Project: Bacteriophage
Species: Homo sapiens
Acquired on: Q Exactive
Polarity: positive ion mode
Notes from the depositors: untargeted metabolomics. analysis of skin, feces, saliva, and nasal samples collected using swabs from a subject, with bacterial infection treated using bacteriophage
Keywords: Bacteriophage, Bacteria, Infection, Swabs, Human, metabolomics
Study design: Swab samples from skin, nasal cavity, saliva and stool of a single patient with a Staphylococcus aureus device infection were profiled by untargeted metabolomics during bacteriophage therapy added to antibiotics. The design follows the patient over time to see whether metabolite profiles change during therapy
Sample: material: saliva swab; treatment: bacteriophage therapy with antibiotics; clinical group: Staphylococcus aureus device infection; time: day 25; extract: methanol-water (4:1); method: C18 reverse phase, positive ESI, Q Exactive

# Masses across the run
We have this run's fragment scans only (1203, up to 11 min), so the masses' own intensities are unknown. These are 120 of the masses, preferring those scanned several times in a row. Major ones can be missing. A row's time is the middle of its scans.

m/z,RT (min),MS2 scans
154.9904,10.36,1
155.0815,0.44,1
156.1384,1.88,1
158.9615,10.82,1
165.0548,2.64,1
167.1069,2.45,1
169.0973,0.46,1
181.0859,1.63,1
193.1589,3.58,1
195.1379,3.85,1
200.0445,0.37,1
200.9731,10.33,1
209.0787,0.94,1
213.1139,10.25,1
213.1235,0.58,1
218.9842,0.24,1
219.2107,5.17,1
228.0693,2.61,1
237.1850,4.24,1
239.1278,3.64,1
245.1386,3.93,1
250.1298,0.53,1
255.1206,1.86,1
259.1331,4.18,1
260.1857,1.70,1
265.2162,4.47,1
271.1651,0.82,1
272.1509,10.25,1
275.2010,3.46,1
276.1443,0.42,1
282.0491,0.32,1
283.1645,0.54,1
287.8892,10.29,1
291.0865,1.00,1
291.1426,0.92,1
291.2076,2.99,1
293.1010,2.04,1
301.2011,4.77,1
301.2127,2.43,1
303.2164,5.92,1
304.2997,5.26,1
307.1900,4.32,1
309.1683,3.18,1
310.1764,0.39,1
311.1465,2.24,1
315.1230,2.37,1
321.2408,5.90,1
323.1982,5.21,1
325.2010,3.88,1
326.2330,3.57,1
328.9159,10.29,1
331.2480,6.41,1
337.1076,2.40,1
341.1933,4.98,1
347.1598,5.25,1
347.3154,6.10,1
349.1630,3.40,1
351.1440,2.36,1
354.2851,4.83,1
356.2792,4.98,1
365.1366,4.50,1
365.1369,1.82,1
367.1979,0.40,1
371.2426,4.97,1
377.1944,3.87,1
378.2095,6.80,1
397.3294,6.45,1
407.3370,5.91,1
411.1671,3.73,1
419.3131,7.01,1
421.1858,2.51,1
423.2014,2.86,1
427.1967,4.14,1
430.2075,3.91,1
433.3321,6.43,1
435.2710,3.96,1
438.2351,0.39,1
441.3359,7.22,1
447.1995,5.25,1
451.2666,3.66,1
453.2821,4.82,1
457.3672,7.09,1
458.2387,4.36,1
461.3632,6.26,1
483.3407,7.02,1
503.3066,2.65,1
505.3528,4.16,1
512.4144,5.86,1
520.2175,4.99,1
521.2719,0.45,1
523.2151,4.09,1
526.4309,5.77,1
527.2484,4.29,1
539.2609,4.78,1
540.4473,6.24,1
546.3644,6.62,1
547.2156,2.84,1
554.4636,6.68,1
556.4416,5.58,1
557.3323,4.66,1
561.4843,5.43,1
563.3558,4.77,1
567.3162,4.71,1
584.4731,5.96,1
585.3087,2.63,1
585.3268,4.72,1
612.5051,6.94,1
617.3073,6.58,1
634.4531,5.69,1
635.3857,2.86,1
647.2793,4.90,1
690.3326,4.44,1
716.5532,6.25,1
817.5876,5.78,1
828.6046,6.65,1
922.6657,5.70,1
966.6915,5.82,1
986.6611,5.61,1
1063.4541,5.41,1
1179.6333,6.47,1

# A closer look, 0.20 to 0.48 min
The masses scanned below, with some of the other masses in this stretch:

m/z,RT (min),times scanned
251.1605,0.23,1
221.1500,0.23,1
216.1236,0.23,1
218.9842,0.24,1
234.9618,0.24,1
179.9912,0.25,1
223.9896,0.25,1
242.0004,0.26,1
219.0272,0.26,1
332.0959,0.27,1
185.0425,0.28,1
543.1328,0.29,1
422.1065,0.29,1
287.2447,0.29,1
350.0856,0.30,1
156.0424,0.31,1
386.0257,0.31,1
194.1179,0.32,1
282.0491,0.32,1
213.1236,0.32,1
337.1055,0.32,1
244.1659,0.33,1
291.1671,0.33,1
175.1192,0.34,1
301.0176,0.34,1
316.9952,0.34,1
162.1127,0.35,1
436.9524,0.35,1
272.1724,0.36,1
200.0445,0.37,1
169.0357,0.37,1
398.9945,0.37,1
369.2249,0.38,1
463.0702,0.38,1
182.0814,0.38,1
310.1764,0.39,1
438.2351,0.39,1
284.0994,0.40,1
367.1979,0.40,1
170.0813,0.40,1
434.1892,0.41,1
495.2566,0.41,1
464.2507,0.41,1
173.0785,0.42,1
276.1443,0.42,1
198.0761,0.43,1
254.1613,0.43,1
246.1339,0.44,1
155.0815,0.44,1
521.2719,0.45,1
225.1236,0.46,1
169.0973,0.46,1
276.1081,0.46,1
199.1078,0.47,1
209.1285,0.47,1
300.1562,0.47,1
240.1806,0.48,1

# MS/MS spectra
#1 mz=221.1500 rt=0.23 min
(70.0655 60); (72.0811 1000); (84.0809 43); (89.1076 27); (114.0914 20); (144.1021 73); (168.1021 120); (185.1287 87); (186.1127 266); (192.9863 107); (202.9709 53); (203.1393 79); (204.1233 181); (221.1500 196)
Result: Likely formula C9H20N2O4 ([M+H]+, ion C9H21N2O4+). Class: Organooxygen compounds.
Possible structures for C9H20N2O4 [M+H]+ (probability):
  0.18 NCCCCNCC(=O)C(O)C(O)CO (in silico)
  0.07 2-(4-aminobutylamino)oxane-3,4,5-triol, NCCCCNC1OCC(O)C(O)C1O
  0.75 other
Assigned peaks:
  70.0655: C4H8N+
  72.0811: C4H10N+
  84.0809: C5H10N+
  144.1021: C7H14NO2+ loss of C2H7NO2
  168.1021: C9H14NO2+ loss of 2 H2O + NH3
  185.1287: C9H17N2O2+ loss of 2 H2O
  186.1127: C9H16NO3+ loss of H2O + NH3
  203.1393: C9H19N2O3+ loss of H2O
  204.1233: C9H18NO4+ loss of NH3
  221.1500: C9H21N2O4+ (precursor)

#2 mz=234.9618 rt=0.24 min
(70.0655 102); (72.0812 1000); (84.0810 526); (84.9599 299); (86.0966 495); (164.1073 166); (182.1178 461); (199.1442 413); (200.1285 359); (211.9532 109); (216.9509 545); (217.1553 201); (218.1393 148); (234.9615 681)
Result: Likely inorganic or metal-containing ion. A better scan would help confirm this.

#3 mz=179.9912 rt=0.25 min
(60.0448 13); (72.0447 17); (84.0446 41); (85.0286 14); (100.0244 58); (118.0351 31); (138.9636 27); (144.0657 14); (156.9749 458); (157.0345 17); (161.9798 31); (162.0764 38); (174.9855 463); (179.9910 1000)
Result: Likely inorganic or metal-containing ion.

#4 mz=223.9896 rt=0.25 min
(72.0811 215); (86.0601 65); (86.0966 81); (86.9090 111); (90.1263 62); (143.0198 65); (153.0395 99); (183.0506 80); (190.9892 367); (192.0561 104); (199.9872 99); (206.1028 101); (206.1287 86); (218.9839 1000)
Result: No annotation.

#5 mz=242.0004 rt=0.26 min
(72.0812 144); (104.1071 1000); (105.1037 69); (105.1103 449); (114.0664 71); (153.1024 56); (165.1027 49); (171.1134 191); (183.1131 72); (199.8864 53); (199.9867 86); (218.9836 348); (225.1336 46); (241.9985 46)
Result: Likely inorganic or metal-containing ion. A better scan would help confirm this.

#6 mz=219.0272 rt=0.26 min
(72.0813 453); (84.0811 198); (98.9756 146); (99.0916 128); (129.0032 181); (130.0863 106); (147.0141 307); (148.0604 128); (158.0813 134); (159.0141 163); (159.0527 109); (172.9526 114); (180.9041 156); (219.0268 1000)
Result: No confident match or formula.

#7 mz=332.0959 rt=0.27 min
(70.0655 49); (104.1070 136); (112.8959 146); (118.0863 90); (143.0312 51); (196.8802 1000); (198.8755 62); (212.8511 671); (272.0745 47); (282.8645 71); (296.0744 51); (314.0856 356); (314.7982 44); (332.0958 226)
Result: Ion formula C11H19NNaO9+; adduct and structure open. Much of the strong signal is not assigned to this ion.

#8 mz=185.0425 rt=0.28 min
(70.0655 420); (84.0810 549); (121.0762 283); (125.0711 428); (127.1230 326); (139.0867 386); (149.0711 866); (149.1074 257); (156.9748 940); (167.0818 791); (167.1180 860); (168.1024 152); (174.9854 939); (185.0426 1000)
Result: Not annotated.

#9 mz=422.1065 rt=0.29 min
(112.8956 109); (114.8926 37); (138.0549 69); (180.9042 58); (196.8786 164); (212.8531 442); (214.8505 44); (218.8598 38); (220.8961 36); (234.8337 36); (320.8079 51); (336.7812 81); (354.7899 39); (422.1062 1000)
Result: Small ions: 138.0549 C7H8NO2+.

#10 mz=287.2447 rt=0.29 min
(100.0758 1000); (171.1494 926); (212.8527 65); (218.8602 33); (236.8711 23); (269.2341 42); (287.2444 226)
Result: Likely N1,N12-Diacetylspermine, CC(=O)NCCCNCCCCNCCCNC(C)=O (C14H30N4O2, [M+H]+). Class: Carboximidic acids and derivatives.
Possible structures for C14H30N4O2 [M+H]+ (probability):
  0.72 N1,N12-Diacetylspermine, CC(=O)NCCCNCCCCNCCCNC(C)=O
  0.28 other
Assigned peaks:
  100.0758: C5H10NO+
  171.1494: C9H19N2O+
  269.2341: C14H29N4O+ loss of H2O
  287.2444: C14H31N4O2+ (precursor)

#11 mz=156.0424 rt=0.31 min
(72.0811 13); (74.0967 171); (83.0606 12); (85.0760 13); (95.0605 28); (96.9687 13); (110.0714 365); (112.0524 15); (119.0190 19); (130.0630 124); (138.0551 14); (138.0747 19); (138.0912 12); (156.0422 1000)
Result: Tentative composition C3H11NO4P+. The call may need more than this one scan.

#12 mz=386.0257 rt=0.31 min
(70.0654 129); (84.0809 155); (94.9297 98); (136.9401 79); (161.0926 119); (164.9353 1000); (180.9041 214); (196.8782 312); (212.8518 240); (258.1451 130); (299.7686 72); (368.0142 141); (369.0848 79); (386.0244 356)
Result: Likely inorganic or metal-containing ion.

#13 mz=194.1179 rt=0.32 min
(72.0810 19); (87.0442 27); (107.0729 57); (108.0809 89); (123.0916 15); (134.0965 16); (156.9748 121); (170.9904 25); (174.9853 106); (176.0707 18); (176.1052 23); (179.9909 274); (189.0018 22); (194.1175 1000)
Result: Tentative composition C11H16NO2+.

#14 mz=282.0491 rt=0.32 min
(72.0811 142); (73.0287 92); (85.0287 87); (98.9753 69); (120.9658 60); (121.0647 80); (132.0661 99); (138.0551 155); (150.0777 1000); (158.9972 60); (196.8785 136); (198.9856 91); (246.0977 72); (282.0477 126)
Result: Small ions: 150.0777 C6H8N5+, 132.0661 C5H10NO3+, 85.0287 C4H5O2+, 73.0287 C3H5O2+, 72.0811 C4H10N+.

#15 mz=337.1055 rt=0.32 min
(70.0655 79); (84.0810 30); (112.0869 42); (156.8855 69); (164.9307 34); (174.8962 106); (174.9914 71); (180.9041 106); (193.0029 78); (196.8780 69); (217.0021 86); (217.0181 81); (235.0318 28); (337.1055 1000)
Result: Small ions: 112.0869 C5H10N3+, 84.0810 C5H10N+, 70.0655 C4H8N+. Commonly read as 84.0810 (lysine or pipecolate immonium), 70.0655 (proline immonium), though other structures fit.

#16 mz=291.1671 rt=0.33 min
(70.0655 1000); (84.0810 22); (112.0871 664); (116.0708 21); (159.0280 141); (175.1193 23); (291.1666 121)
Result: Small ions: 112.0871 C5H10N3+, 70.0655 C4H8N+. Commonly read as 70.0655 (proline immonium), though other structures fit.

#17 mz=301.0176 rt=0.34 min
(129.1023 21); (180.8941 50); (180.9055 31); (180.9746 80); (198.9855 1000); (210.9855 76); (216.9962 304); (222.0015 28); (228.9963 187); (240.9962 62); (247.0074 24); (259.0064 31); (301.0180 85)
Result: Likely inorganic or metal-containing ion. A better scan would help confirm this.

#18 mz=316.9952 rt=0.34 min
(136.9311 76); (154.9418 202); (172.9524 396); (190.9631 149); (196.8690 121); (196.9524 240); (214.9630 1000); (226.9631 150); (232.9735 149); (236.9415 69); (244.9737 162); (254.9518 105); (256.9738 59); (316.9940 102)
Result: Likely inorganic or metal-containing ion.

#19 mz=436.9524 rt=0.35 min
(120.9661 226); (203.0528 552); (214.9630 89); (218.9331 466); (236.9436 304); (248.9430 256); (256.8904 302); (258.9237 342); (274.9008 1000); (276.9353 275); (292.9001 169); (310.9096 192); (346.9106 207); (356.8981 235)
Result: Likely inorganic or metal-containing ion.

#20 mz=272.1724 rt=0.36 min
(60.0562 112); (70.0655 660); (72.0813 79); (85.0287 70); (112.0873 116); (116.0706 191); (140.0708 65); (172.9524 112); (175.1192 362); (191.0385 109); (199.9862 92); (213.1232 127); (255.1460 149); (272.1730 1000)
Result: Likely formula C11H21N5O3 ([M+H]+, ion C11H22N5O3+). Class: Carboxylic acids and derivatives.
Assigned peaks:
  70.0655: C4H8N+
  72.0813: C4H10N+
  85.0287: C4H5O2+
  112.0873: C5H10N3+
  116.0706: C5H10NO2+
  140.0708: C7H10NO2+
  175.1192: C6H15N4O2+ loss of C5H7NO
  213.1232: C10H17N2O3+ loss of CH5N3
  255.1460: C11H19N4O3+ loss of NH3
  272.1730: C11H22N5O3+ (precursor)

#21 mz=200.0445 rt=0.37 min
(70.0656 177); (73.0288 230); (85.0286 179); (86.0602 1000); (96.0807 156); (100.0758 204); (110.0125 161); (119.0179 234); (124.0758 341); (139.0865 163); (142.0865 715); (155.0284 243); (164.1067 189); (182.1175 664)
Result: No annotation.

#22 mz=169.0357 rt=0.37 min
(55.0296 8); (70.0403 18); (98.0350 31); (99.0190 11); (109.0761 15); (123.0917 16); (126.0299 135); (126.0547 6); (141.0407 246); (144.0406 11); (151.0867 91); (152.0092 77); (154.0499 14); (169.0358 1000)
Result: Likely Uric acid, O=c1[nH]c(=O)c2[nH]c(O)nc2[nH]1 (C5H4N4O3, [M+H]+). Class: Imidazopyrimidines.
Possible structures for C5H4N4O3 [M+H]+ (probability):
  0.87 Uric acid, O=c1[nH]c(=O)c2[nH]c(O)nc2[nH]1
  0.04 2,4-dihydro-1H-pyrazolo[4,3-d]pyrimidine-3,5,7-trione, O=c1[nH]c(=O)c2[nH][nH]c(=O)c2[nH]1
  0.09 other
Assigned peaks:
  98.0350: C3H4N3O+ loss of C2HNO2
  99.0190: C3H3N2O2+ loss of C2H2N2O
  126.0299: C4H4N3O2+ loss of HNCO
  141.0407: C4H5N4O2+ loss of CO
  169.0358: C5H5N4O3+ (precursor)

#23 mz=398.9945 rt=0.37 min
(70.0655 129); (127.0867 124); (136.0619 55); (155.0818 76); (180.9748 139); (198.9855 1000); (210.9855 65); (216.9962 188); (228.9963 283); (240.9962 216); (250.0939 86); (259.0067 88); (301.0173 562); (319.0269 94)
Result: Neutral losses: H3PO4 to 301.0173. Small ions: 155.0818 C7H11N2O2+, 136.0619 C5H6N5+, 127.0867 C6H11N2O+, 70.0655 C4H8N+.

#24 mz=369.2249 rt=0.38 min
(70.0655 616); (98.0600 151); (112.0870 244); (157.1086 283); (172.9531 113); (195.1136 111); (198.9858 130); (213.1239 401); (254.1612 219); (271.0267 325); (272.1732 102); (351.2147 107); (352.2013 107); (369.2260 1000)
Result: [M+H]+ of C16H28N6O4; probably H-arg-pro-pro-oh sulfate salt, NC(N)=NCCCC(N)C(=O)N1CCCC1C(=O)N1CCCC1C(=O)O or a near isomer. Class: Polypeptides.
Assigned peaks:
  70.0655: C4H8N+
  98.0600: C5H8NO+
  112.0870: C5H10N3+
  157.1086: C6H13N4O+
  195.1136: C10H15N2O2+
  213.1239: C10H17N2O3+
  254.1612: C11H20N5O2+
  351.2147: C16H27N6O3+ loss of H2O
  369.2260: C16H29N6O4+ (precursor)

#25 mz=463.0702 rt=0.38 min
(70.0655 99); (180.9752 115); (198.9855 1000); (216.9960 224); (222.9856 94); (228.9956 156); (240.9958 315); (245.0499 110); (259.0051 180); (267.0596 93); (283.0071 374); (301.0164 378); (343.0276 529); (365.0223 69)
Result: Neutral losses: C6H10O5 to 301.0164, C6H12O6 to 283.0071. Small ions: 70.0655 C4H8N+.

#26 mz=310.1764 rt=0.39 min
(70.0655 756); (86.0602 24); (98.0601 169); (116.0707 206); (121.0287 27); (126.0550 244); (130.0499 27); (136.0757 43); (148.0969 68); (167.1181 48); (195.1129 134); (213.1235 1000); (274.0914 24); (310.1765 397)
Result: [M+H]+ of C15H23N3O4; probably Pro-Pro-Pro, O=C(O)C1CCCN1C(=O)C1CCCN1C(=O)C1CCCN1 or a near isomer. Class: Polypeptides.
Assigned peaks:
  70.0655: C4H8N+
  98.0601: C5H8NO+
  116.0707: C5H10NO2+
  126.0550: C6H8NO2+
  136.0757: C8H10NO+
  148.0969: C6H14NO3+
  167.1181: C9H15N2O+
  195.1129: C10H15N2O2+
  213.1235: C10H17N2O3+ loss of C5H7NO
  310.1765: C15H24N3O4+ (precursor)

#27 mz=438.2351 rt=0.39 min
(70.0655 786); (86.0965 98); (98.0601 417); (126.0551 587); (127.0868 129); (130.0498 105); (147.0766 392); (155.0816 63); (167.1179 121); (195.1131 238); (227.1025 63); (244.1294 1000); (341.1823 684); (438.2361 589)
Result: Likely formula C20H31N5O6 ([M+H]+, ion C20H32N5O6+). Class: Polypeptides.
Possible structures for C20H31N5O6 [M+H]+ (probability):
  0.22 NC(=O)CCC(NC(=O)C1CCCN1C(=O)C1CCCN1C(=O)C1CCCN1)C(=O)O (in silico)
  0.78 other
Assigned peaks:
  70.0655: C4H8N+
  86.0965: C5H12N+
  98.0601: C5H8NO+
  126.0551: C6H8NO2+
  127.0868: C6H11N2O+
  130.0498: C5H8NO3+
  147.0766: C5H11N2O3+
  155.0816: C7H11N2O2+
  167.1179: C9H15N2O+
  195.1131: C10H15N2O2+
  227.1025: C10H15N2O4+
  244.1294: C10H18N3O4+
  341.1823: C15H25N4O5+ loss of C5H7NO
  438.2361: C20H32N5O6+ (precursor)

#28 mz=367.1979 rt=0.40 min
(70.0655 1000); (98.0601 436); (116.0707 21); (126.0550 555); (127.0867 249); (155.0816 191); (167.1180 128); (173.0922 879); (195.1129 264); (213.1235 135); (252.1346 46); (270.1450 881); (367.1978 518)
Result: Likely formula C17H26N4O5 ([M+H]+, ion C17H27N4O5+). Class: Polypeptides.
Possible structures for C17H26N4O5 [M+H]+ (probability):
  0.09 O=C(O)CNC(=O)C1CCCN1C(=O)C1CCCN1C(=O)C1CCCN1 (in silico)
  0.07 O=C(O)C1CCCN1C(=O)CNC(=O)C1CCCN1C(=O)C1CCCN1 (in silico)
  0.84 other
Assigned peaks:
  70.0655: C4H8N+
  98.0601: C5H8NO+
  126.0550: C6H8NO2+
  127.0867: C6H11N2O+
  155.0816: C7H11N2O2+
  167.1180: C9H15N2O+
  173.0922: C7H13N2O3+
  195.1129: C10H15N2O2+
  213.1235: C10H17N2O3+
  252.1346: C12H18N3O3+
  270.1450: C12H20N3O4+ loss of C5H7NO
  367.1978: C17H27N4O5+ (precursor)

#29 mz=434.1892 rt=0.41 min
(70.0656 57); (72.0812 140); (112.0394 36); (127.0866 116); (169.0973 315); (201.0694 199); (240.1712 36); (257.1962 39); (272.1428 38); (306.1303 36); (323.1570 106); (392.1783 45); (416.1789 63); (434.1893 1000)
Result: Likely formula C17H31N5O4S2 ([M+H]+, ion C17H32N5O4S2+). Class: Carboxylic acids and derivatives.
Assigned peaks:
  70.0656: C4H8N+
  72.0812: C4H10N+
  112.0394: C5H6NO2+
  127.0866: C6H11N2O+
  169.0973: C8H13N2O2+
  240.1712: C12H22N3O2+
  272.1428: C12H22N3O2S+
  306.1303: C12H24N3O2S2+
  323.1570: C12H27N4O2S2+
  392.1783: C15H30N5O3S2+ loss of C2H2O
  416.1789: C17H30N5O3S2+ loss of H2O
  434.1893: C17H32N5O4S2+ (precursor)

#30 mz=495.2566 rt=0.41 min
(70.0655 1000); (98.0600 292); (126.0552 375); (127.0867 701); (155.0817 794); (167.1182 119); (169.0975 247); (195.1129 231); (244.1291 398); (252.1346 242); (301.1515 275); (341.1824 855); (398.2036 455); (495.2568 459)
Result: Likely formula C22H34N6O7 ([M+H]+, ion C22H35N6O7+). Class: Polypeptides.
Possible structures for C22H34N6O7 [M+H]+ (probability):
  0.23 NCC(=O)N1CCCC1C(=O)N1CCCC1C(=O)N1CCCC1C(=O)NC(CCC(N)=O)C(=O)O (in silico)
  0.77 other
Assigned peaks:
  70.0655: C4H8N+
  98.0600: C5H8NO+
  126.0552: C6H8NO2+
  127.0867: C6H11N2O+
  155.0817: C7H11N2O2+
  167.1182: C9H15N2O+
  169.0975: C8H13N2O2+
  195.1129: C10H15N2O2+
  244.1291: C10H18N3O4+
  252.1346: C12H18N3O3+
  301.1515: C12H21N4O5+
  341.1824: C15H25N4O5+
  398.2036: C17H28N5O6+ loss of C5H7NO
  495.2568: C22H35N6O7+ (precursor)

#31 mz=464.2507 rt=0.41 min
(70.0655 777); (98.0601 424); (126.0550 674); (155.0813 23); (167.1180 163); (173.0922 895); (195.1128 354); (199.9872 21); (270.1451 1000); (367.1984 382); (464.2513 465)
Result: [M+H]+ of C22H33N5O6; probably O=C(O)CNC(=O)C1CCCN1C(=O)C1CCCN1C(=O)C1CCCN1C(=O)C1CCCN1 or a near isomer. Class: Polypeptides.
Assigned peaks:
  70.0655: C4H8N+
  98.0601: C5H8NO+
  126.0550: C6H8NO2+
  167.1180: C9H15N2O+
  173.0922: C7H13N2O3+
  195.1128: C10H15N2O2+
  270.1451: C12H20N3O4+
  367.1984: C17H27N4O5+ loss of C5H7NO
  464.2513: C22H34N5O6+ (precursor)

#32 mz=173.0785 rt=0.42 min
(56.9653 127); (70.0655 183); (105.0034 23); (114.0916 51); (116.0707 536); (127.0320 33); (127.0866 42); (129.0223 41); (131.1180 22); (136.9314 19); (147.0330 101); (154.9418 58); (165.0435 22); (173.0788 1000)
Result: Small ions: 127.0866 C6H11N2O+, 116.0707 C5H10NO2+, 70.0655 C4H8N+. Commonly read as 70.0655 (proline immonium), though other structures fit.

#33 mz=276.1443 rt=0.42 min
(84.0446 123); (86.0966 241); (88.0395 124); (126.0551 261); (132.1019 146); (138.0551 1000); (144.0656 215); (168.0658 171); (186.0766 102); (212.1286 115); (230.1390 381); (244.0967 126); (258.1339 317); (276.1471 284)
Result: Ion formula C12H22NO6+; adduct and structure open. Class: Carboxylic acids and derivatives.
Possible structures for C12H23NO7 [M+H-H2O]+ (probability):
  0.25 CC(C)CC(NC(C=O)C(O)C(O)C(O)CO)C(=O)O
  0.06 CC(C)CC(NCC(=O)C(O)C(O)C(O)CO)C(=O)O
  0.69 other
Assigned peaks:
  84.0446: C4H6NO+
  86.0966: C5H12N+
  88.0395: C3H6NO2+
  126.0551: C6H8NO2+
  132.1019: C6H14NO2+
  138.0551: C7H8NO2+
  144.0656: C6H10NO3+
  186.0766: C8H12NO4+ loss of C4H10O2
  212.1286: C11H18NO3+ loss of CH2O2 + H2O
  230.1390: C11H20NO4+ loss of CH2O2
  258.1339: C12H20NO5+ loss of H2O
  276.1471: C12H22NO6+ (precursor)

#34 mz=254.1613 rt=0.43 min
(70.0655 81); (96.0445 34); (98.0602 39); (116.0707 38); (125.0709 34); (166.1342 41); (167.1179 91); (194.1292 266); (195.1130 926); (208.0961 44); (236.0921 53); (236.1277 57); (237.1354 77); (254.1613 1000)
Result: Comes out with scan 20, and together they fit one molecule, C11H21N5O3, as [M+H]+ there and [M+H-H2O]+ here. The ion is then C11H20N5O2+.
Assigned peaks:
  70.0655: C4H8N+
  98.0602: C5H8NO+
  116.0707: C5H10NO2+
  166.1342: C9H16N3+ loss of C2H4N2O2
  167.1179: C9H15N2O+ loss of C2H5N3O
  194.1292: C10H16N3O+ loss of CH4N2O
  195.1130: C10H15N2O2+ loss of CH5N3
  237.1354: C11H17N4O2+ loss of NH3
  254.1613: C11H20N5O2+ (precursor)

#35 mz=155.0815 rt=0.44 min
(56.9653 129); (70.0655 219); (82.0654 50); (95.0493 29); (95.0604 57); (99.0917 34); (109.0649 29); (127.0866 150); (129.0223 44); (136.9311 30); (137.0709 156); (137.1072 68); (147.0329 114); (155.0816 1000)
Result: Ion formula C7H11N2O2+; adduct and structure open. Class: Carboxylic acids and derivatives.
Possible structures for C7H10N2O2 [M+H]+ (probability):
  0.26 Cyclo-prolylglycine, O=C1NCC(=O)N2CCCC12
  0.08 3-propan-2-ylidenepiperazine-2,5-dione, CC(C)=C1NC(=O)CNC1=O
  0.04 3-prop-2-enylpiperazine-2,5-dione, C=CCC1NC(=O)CNC1=O
  0.62 other
Assigned peaks:
  70.0655: C4H8N+ loss of C3H3NO2
  82.0654: C5H8N+ loss of C2H3NO2
  95.0493: C6H7O+ loss of CH4N2O
  95.0604: C5H7N2+ loss of C2H4O2
  99.0917: C5H11N2+ loss of C2O2
  127.0866: C6H11N2O+ loss of CO
  137.0709: C7H9N2O+ loss of H2O
  155.0816: C7H11N2O2+ (precursor)

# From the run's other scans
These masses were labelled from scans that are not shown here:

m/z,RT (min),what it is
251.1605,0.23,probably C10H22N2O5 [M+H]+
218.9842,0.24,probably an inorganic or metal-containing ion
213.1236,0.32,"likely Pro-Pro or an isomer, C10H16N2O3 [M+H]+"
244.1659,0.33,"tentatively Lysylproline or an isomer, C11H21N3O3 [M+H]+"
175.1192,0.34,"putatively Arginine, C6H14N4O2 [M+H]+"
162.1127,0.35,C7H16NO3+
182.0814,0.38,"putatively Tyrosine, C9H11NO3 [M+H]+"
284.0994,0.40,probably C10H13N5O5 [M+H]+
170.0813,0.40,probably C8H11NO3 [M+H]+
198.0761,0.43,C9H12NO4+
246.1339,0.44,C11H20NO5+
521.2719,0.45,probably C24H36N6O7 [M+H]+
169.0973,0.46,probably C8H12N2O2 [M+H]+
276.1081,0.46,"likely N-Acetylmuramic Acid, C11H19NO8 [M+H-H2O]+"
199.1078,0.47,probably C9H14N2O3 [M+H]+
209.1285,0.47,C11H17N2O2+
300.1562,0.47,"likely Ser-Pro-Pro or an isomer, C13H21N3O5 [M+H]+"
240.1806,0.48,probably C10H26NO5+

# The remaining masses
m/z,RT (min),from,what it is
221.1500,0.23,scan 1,probably C9H20N2O4 [M+H]+
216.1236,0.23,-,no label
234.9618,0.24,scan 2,probably an inorganic or metal-containing ion
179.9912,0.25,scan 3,probably an inorganic or metal-containing ion
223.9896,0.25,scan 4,no label
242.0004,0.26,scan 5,probably an inorganic or metal-containing ion
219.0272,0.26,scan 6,no label
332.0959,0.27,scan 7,probably C11H19NNaO9+ (the spectrum may be mixed)
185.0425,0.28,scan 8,no label
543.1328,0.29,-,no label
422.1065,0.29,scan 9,no label
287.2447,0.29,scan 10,"likely N1,N12-Diacetylspermine, C14H30N4O2 [M+H]+"
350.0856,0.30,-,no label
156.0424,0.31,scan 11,tentatively C3H11NO4P+
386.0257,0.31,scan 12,probably an inorganic or metal-containing ion
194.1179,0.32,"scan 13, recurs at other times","tentatively C11H16NO2+ (perhaps background, or a peak's tail)"
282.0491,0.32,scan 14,no label
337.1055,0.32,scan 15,no label
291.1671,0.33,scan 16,no label
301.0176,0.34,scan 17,probably an inorganic or metal-containing ion
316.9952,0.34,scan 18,probably an inorganic or metal-containing ion
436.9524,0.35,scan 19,probably an inorganic or metal-containing ion
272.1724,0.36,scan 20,probably C11H21N5O3 [M+H]+
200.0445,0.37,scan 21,no label
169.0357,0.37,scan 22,"likely Uric acid, C5H4N4O3 [M+H]+"
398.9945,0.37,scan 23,no label
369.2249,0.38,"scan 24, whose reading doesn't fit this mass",no label
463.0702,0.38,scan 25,no label
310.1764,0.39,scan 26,"likely Pro-Pro-Pro or an isomer, C15H23N3O4 [M+H]+"
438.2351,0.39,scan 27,probably C20H31N5O6 [M+H]+
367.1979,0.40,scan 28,probably C17H26N4O5 [M+H]+
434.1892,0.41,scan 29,probably C17H31N5O4S2 [M+H]+
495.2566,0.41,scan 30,probably C22H34N6O7 [M+H]+
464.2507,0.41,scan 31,"likely O=C(O)CNC(=O)C1CCCN1C(=O)C1CCCN1C(=O)C1CCCN1C(=O)C1CCCN1 or an isomer, C22H33N5O6 [M+H]+"
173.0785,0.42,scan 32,no label
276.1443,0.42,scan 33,C12H22NO6+
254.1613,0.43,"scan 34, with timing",probably [M+H-H2O]+ of the molecule that gives 272.1724 (C11H21N5O3)
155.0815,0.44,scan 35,C7H11N2O2+
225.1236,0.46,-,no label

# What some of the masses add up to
- At 0.36 min, 2 masses probably come from one molecule, C11H21N5O3: 272.1724 [M+H]+ and 254.1613 [M+H-H2O]+.